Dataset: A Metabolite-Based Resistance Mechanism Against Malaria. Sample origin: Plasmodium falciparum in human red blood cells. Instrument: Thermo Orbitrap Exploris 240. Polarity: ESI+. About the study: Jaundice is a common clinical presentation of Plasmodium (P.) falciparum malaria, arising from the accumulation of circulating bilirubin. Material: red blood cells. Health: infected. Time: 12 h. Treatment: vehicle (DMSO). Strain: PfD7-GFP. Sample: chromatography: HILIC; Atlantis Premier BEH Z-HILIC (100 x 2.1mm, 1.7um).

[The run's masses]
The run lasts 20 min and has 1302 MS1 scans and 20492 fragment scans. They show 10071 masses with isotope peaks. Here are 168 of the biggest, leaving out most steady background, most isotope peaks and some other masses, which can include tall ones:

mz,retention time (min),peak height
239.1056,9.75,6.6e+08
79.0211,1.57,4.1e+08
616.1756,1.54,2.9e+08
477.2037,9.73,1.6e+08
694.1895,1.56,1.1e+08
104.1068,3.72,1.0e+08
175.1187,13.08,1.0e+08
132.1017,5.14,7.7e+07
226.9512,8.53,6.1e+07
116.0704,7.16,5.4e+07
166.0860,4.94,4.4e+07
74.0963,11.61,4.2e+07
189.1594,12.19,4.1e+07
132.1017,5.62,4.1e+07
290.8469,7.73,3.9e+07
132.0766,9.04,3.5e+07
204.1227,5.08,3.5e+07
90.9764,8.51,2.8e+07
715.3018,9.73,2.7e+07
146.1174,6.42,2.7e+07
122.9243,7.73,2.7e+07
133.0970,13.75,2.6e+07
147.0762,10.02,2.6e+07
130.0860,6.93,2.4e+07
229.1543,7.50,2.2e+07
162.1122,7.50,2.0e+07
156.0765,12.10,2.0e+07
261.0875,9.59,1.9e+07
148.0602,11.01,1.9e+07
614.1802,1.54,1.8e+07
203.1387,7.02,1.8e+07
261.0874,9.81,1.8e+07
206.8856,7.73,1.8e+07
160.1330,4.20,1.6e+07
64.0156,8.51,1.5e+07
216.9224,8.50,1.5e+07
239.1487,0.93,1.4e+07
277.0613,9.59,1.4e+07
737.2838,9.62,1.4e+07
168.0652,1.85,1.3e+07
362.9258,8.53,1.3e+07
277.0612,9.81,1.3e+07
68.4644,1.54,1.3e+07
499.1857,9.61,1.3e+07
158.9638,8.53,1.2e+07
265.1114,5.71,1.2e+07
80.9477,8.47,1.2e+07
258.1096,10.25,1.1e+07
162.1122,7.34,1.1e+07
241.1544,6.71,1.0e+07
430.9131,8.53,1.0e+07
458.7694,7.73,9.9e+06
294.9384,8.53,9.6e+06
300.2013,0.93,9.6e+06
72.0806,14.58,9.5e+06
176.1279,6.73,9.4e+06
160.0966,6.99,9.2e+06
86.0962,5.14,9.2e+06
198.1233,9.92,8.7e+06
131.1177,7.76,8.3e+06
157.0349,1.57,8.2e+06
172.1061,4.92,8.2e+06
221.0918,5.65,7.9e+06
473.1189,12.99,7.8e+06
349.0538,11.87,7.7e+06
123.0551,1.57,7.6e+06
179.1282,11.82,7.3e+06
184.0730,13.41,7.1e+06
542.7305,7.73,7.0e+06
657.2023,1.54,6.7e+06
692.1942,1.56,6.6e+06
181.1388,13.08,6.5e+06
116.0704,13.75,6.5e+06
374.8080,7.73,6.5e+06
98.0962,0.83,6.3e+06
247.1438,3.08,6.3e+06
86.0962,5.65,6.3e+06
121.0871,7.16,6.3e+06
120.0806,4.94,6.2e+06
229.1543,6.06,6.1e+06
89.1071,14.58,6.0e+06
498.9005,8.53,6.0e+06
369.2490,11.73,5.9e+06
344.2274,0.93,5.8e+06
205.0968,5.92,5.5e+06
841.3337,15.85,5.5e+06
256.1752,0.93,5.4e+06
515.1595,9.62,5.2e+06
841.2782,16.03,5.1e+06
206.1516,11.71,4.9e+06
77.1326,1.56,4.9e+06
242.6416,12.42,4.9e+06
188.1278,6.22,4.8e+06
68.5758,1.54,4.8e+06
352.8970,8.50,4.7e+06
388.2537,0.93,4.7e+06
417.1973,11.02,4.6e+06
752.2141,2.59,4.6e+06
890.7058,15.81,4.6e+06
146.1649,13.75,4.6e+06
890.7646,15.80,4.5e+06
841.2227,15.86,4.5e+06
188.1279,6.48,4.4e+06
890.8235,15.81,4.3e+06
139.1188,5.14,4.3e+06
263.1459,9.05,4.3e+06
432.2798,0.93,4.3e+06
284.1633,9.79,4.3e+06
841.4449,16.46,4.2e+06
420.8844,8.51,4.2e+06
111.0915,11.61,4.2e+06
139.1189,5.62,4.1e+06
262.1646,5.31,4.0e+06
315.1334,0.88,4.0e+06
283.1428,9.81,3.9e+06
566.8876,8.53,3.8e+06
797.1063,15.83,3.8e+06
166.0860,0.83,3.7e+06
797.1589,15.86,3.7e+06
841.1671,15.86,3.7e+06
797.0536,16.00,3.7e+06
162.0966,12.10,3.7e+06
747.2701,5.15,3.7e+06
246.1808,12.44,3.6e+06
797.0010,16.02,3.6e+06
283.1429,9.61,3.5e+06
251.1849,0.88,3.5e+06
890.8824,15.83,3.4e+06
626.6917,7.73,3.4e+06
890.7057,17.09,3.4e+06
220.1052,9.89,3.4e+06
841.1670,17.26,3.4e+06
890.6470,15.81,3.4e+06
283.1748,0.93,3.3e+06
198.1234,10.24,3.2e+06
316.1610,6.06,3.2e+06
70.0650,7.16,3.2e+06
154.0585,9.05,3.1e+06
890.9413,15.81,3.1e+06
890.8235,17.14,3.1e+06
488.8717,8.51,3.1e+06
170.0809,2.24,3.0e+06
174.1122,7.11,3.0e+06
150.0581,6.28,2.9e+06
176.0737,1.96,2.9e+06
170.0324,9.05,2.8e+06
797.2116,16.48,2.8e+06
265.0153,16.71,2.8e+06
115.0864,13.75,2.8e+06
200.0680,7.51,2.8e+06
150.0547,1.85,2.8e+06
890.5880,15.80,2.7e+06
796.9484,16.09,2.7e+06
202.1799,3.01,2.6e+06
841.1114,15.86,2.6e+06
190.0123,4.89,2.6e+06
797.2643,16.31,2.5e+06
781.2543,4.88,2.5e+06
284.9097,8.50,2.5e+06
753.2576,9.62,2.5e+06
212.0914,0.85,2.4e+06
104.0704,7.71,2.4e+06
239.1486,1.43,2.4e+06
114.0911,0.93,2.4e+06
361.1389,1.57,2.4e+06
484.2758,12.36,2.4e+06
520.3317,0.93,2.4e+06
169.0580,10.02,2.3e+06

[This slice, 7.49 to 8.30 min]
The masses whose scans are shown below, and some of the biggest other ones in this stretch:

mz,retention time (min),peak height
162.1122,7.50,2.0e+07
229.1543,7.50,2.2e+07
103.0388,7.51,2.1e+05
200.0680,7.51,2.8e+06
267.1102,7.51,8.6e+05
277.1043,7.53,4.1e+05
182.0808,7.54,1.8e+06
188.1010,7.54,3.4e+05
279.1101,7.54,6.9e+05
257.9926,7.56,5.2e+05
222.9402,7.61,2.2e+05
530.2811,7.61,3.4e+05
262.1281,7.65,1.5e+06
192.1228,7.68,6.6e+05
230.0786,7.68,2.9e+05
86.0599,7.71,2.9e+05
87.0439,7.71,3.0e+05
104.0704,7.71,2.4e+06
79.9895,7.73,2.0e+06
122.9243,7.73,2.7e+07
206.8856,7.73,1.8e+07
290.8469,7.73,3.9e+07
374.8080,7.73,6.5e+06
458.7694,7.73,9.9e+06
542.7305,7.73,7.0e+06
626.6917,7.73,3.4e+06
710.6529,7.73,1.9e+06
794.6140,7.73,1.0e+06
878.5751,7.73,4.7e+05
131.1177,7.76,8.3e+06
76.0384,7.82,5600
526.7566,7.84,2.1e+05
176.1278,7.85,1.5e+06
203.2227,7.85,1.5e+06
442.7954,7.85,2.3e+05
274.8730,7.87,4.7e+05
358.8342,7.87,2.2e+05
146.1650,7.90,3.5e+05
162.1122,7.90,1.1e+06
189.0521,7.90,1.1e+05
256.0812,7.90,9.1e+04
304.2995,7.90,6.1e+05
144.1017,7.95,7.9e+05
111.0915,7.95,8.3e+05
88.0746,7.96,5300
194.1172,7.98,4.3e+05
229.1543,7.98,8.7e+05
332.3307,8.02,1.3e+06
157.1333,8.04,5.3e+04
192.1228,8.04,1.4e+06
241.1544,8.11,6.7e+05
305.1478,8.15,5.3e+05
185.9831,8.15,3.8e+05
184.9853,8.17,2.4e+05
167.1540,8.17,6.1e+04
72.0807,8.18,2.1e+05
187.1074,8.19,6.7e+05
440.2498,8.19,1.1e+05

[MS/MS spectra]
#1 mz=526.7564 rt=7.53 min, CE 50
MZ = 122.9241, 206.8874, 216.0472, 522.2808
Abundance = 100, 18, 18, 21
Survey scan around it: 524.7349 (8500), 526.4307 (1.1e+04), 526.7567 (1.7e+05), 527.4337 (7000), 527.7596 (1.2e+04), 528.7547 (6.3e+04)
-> Reads as inorganic or metal-containing ion. Confidence 0.65.

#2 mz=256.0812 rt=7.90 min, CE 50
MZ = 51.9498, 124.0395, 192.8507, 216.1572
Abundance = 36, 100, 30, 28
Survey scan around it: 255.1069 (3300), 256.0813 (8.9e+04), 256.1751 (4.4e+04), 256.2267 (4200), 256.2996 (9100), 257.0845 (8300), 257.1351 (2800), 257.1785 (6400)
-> Ion formula C11H14NO6+; adduct and structure open. Confidence 0.95.
Peak formulas, by exact mass:
124.0395 C6H6NO2+ (loss of C5H8O4)
Ranked candidates for C11H13NO6 [M+H]+:
ribosylnicotinic acid, O=C([O-])c1ccc[n+](C2OC(CO)C(O)C2O)c1 0.38
O=C(OC1OC(CO)C(O)C1O)c1cccnc1 0.03
other 0.59

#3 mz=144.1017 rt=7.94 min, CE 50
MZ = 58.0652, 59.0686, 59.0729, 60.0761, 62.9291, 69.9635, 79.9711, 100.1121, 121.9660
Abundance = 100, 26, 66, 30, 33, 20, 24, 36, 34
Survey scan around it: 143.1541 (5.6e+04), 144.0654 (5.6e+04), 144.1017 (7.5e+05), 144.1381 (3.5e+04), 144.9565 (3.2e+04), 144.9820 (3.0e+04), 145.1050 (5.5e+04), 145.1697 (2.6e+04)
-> Ion formula C7H14NO2+; adduct and structure open. Confidence 0.99.
Peak formulas, by exact mass:
58.0652 C3H8N+ (loss of C4H6O2)
100.1121 C6H14N+ (loss of CO2)

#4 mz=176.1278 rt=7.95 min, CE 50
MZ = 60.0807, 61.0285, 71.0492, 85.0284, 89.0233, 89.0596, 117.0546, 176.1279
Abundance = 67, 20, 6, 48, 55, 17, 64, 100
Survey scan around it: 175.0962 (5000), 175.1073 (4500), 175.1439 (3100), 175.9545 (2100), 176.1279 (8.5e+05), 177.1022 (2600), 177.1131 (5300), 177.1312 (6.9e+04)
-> Ion formula C8H18NO3+; adduct and structure open. Confidence 1.00.
Peak formulas, by exact mass:
60.0807 C3H10N+ (loss of C5H8O3)
61.0285 C2H5O2+ (loss of C6H13NO)
71.0492 C4H7O+ (loss of C4H11NO2)
85.0284 C4H5O2+
89.0233 C3H5O3+ (loss of C5H13N)
89.0596 C4H9O2+ (loss of C4H9NO)
117.0546 C5H9O3+ (loss of C3H9N)
176.1279 precursor

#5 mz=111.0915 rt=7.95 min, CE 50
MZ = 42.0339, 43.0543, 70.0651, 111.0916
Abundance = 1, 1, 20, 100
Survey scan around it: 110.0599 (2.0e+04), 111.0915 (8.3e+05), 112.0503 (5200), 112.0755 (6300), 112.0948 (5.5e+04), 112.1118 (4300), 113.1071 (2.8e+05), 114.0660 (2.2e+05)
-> Ion formula C6H11N2+; adduct and structure open. Confidence 0.99.
Peak formulas, by exact mass:
42.0339 C2H4N+ (loss of C4H7N)
43.0543 C3H7+ (loss of C3H4N2)
70.0651 C4H8N+ (loss of C2H3N)
111.0916 precursor

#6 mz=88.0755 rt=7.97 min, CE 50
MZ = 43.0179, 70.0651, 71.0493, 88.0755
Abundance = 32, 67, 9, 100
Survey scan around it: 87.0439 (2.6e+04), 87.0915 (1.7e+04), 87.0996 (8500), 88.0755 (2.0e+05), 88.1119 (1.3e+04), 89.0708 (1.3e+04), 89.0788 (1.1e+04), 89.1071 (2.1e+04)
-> Ion formula C4H10NO+; adduct and structure open. Possibly formed in the source. Confidence 1.00.
Peak formulas, by exact mass:
43.0179 C2H3O+ (loss of C2H7N)
70.0651 C4H8N+ (loss of H2O)
71.0493 C4H7O+ (loss of NH3)
88.0755 precursor

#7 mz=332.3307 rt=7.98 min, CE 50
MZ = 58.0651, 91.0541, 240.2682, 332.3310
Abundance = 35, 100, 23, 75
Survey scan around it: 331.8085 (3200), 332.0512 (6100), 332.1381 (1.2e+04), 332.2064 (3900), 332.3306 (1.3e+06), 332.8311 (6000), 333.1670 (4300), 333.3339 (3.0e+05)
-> Ion formula C23H42N+; adduct and structure open. Confidence 1.00.
Peak formulas, by exact mass:
58.0651 C3H8N+
91.0541 C7H7+
240.2682 C16H34N+ (loss of C7H8)
332.3310 precursor

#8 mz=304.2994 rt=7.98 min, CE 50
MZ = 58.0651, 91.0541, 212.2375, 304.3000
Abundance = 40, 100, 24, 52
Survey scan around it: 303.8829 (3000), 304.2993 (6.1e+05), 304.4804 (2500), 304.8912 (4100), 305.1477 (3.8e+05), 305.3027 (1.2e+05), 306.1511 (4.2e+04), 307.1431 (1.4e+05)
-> Ion formula C21H38N+; adduct and structure open. Confidence 1.00. Likely class: Benzene and substituted derivatives.
Peak formulas, by exact mass:
58.0651 C3H8N+
91.0541 C7H7+
212.2375 C14H30N+ (loss of C7H8)
304.3000 precursor

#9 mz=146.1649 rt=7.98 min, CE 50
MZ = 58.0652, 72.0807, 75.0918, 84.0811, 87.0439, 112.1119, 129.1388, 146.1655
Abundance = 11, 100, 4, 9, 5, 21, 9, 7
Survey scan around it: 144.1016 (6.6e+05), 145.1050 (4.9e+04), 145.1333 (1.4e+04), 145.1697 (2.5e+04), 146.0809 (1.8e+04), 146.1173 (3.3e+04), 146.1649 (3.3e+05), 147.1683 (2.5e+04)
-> [M+H]+ of spermidine (C7H19N3); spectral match. N(CCCN)CCCCN.
Peak formulas, by exact mass:
58.0652 C3H8N+ (loss of C4H12N2)
72.0807 C4H10N+ from *CCCCN
75.0918 C3H11N2+ (loss of C4H9N)
129.1388 C7H17N2+ (loss of NH3)
146.1655 precursor

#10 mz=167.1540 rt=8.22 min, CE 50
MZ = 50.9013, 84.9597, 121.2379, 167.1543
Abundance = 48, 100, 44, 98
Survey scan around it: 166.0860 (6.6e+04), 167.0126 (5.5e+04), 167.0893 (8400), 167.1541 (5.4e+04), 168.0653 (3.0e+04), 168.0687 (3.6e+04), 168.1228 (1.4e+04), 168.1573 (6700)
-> Best ion formula, uncertain: C10H19N2+. Another ion of the same compound would help confirm this. Some main peaks are unassigned, so the spectrum may be mixed. The spectrum may be mixed.

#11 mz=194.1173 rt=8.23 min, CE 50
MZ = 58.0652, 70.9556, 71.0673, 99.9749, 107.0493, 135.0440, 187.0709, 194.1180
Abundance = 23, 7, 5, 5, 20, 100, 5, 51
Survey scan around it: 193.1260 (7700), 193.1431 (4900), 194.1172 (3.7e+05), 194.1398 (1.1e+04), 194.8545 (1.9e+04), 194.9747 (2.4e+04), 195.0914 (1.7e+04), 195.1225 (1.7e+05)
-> Losses from the precursor: C3H9N to 135.0440. Fragments with one fitting formula: 107.0493 C7H7O+, 58.0652 C3H8N+. Formula: undetermined. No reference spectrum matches.

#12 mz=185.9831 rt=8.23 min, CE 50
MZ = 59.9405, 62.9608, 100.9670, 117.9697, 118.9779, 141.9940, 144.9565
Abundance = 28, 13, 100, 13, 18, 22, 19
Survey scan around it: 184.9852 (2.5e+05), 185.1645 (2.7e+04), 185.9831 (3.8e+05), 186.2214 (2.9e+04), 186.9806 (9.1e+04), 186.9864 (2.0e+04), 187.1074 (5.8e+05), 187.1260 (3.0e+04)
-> Reads as inorganic or metal-containing ion. Confidence 0.80.

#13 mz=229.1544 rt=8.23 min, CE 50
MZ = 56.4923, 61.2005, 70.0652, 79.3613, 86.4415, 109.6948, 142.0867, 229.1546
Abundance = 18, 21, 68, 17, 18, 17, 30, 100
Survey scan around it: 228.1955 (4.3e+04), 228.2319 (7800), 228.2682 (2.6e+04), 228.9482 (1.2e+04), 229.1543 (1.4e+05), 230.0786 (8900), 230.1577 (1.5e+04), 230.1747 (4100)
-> Best ion formula, uncertain: C11H21N2O3+. Confidence 0.78. Likely class: Carboxylic acids and derivatives.
Peak formulas, by exact mass:
70.0652 C4H8N+ (loss of C7H13NO3)
142.0867 C7H12NO2+ (loss of C4H9NO)
229.1546 precursor

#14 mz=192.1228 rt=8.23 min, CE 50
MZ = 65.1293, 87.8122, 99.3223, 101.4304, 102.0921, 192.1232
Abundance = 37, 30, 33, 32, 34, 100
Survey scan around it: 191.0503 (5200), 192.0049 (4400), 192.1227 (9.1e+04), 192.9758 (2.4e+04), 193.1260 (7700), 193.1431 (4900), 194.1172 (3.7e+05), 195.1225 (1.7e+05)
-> Ion formula C8H18NO4+; adduct and structure open. A better scan would help confirm this.

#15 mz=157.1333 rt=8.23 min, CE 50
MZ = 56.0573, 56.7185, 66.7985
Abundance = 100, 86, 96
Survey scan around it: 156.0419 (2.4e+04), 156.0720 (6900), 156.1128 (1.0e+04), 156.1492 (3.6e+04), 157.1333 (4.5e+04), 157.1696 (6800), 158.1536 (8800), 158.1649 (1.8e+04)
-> Best ion formula, uncertain: C8H17N2O+. Another ion of the same compound would help confirm this. Some main peaks are unassigned, so the spectrum may be mixed.

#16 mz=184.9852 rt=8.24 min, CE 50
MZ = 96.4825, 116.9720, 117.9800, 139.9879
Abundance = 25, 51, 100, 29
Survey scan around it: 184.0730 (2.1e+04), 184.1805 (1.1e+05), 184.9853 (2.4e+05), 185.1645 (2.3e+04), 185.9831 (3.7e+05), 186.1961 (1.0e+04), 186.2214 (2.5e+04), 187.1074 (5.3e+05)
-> Reads as inorganic or metal-containing ion. A better scan would help confirm this. Confidence 0.78.

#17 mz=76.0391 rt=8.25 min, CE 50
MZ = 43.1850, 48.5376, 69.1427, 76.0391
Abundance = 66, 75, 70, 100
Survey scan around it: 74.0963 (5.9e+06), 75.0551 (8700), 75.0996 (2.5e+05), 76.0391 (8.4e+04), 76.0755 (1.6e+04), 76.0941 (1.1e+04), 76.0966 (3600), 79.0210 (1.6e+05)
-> Best ion formula, uncertain: C2H6NO2+. A better scan would help confirm this.

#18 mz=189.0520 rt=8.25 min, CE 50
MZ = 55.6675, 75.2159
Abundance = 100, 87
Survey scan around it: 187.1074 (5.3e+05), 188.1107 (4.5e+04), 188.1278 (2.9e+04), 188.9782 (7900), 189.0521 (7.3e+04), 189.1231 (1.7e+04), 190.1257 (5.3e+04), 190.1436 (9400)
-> Ion formula C6H14KO4+; adduct and structure open. Another ion of the same compound would help confirm this. Some main peaks are unassigned, so the spectrum may be mixed.

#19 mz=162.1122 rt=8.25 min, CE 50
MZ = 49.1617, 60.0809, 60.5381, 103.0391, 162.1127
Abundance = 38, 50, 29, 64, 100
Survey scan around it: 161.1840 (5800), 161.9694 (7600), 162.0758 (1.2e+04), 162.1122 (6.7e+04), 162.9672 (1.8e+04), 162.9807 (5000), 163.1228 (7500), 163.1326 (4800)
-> Ion formula C7H16NO3+; adduct and structure open. A better scan would help confirm this. Confidence 0.98.
Peak formulas, by exact mass:
60.0809 C3H10N+ (loss of C4H6O3)
103.0391 C4H7O3+ (loss of C3H9N)
162.1127 precursor

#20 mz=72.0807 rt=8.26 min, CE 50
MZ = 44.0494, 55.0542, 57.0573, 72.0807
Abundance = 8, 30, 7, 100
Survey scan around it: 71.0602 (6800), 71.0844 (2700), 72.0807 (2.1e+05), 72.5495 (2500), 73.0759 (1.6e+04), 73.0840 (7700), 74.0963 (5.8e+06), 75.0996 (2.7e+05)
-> Likely formula C4H9N ([M+H]+, ion C4H10N+). Confidence 0.91.
Peak formulas, by exact mass:
44.0494 C2H6N+ (loss of C2H4)
55.0542 C4H7+ (loss of NH3)
72.0807 precursor
Ranked candidates:
Pyrrolidine, C1CCNC1 as [M+H]+ 0.21
1-amino-2-methylpropan-2-ol, CC(C)(O)CN as [M+H-H2O]+ 0.05
other 0.74

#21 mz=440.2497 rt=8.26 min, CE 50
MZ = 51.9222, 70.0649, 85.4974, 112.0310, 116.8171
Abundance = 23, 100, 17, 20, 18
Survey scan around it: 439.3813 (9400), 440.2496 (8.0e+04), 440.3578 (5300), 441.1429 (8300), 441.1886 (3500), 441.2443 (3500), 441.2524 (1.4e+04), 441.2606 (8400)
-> Likely formula C20H33N5O6 ([M+H]+, ion C20H34N5O6+). Confidence 0.92. Likely class: Polypeptides. A better scan would help confirm this.
Peak formulas, by exact mass:
70.0649 C4H8N+
Ranked candidates for C20H33N5O6 [M+H]+:
CC(C)C(N)C(=O)N1CCCC1C(=O)N1CCCC1C(=O)NC(CCC(N)=O)C(=O)O (in silico) 0.07
CC(C)C(NC(=O)C1CCCN1C(=O)C1CCCN1)C(=O)NC(CCC(N)=O)C(=O)O (in silico) 0.05
other 0.88

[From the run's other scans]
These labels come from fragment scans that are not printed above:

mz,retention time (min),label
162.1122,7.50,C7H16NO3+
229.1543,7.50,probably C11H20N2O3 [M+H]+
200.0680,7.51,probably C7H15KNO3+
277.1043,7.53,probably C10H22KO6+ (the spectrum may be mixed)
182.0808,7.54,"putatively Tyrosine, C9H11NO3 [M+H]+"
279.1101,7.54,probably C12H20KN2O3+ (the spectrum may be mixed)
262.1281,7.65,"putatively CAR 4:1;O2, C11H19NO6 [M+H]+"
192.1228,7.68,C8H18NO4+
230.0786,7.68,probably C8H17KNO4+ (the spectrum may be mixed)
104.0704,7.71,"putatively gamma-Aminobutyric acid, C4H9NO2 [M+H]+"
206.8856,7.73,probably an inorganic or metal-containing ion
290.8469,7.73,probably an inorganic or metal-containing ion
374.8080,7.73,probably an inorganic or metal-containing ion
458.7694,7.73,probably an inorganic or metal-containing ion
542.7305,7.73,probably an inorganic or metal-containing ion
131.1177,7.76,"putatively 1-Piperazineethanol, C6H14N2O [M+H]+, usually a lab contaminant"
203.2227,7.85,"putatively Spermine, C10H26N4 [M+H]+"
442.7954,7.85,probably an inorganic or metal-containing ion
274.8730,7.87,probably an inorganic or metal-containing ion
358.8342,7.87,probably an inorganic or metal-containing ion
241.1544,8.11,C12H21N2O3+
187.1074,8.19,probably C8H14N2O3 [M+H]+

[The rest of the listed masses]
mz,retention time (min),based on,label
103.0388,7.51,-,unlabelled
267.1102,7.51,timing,probably [M+K]+ of the molecule that gives 229.1543 (C11H20N2O3)
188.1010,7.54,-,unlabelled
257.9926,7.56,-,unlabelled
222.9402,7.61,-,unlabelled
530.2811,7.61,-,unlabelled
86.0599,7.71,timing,probably [M+H-H2O]+ of the molecule that gives 104.0704 (putatively gamma-Aminobutyric acid)
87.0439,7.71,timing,probably [M+H-NH3]+ of the molecule that gives 104.0704 (putatively gamma-Aminobutyric acid)
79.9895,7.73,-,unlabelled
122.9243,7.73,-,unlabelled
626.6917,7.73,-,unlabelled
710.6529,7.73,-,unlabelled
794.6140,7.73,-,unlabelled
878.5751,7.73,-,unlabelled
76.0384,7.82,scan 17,tentatively C2H6NO2+
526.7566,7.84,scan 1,probably an inorganic or metal-containing ion
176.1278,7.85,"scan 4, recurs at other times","C8H18NO3+ (perhaps background, or a peak's tail)"
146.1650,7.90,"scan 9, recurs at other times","putatively spermidine, C7H19N3 [M+H]+ (perhaps background, or a peak's tail)"
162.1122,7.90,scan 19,probably C7H16NO3+
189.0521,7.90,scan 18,probably C6H14KO4+ (the spectrum may be mixed)
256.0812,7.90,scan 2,C11H14NO6+
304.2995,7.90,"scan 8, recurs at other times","C21H38N+ (perhaps background, or a peak's tail)"
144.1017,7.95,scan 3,C7H14NO2+
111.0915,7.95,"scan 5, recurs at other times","C6H11N2+ (perhaps background, or a peak's tail)"
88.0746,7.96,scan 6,C4H10NO+
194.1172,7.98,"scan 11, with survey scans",probably an isotope peak of 192.1228
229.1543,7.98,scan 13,tentatively C11H21N2O3+
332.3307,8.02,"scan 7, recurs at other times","C23H42N+ (perhaps background, or a peak's tail)"
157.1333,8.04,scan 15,tentatively C8H17N2O+ (the spectrum may be mixed)
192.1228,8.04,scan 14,probably C8H18NO4+
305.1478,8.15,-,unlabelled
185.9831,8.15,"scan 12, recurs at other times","probably an inorganic or metal-containing ion (perhaps background, or a peak's tail)"
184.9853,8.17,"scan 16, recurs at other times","probably an inorganic or metal-containing ion (perhaps background, or a peak's tail)"
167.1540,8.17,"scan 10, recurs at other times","tentatively C10H19N2+ (the spectrum may be mixed) (perhaps background, or a peak's tail)"
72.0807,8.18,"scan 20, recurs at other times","probably C4H9N [M+H]+ (perhaps background, or a peak's tail)"
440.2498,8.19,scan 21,probably C20H33N5O6 [M+H]+

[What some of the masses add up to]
- At 7.50 min, 2 masses probably come from one molecule, C11H20N2O3: 229.1543 [M+H]+ and 267.1102 [M+K]+.
- At 7.71 min, 3 masses probably come from one molecule, putatively gamma-Aminobutyric acid (C4H9NO2): 104.0704 [M+H]+, 86.0599 [M+H-H2O]+ and 87.0439 [M+H-NH3]+.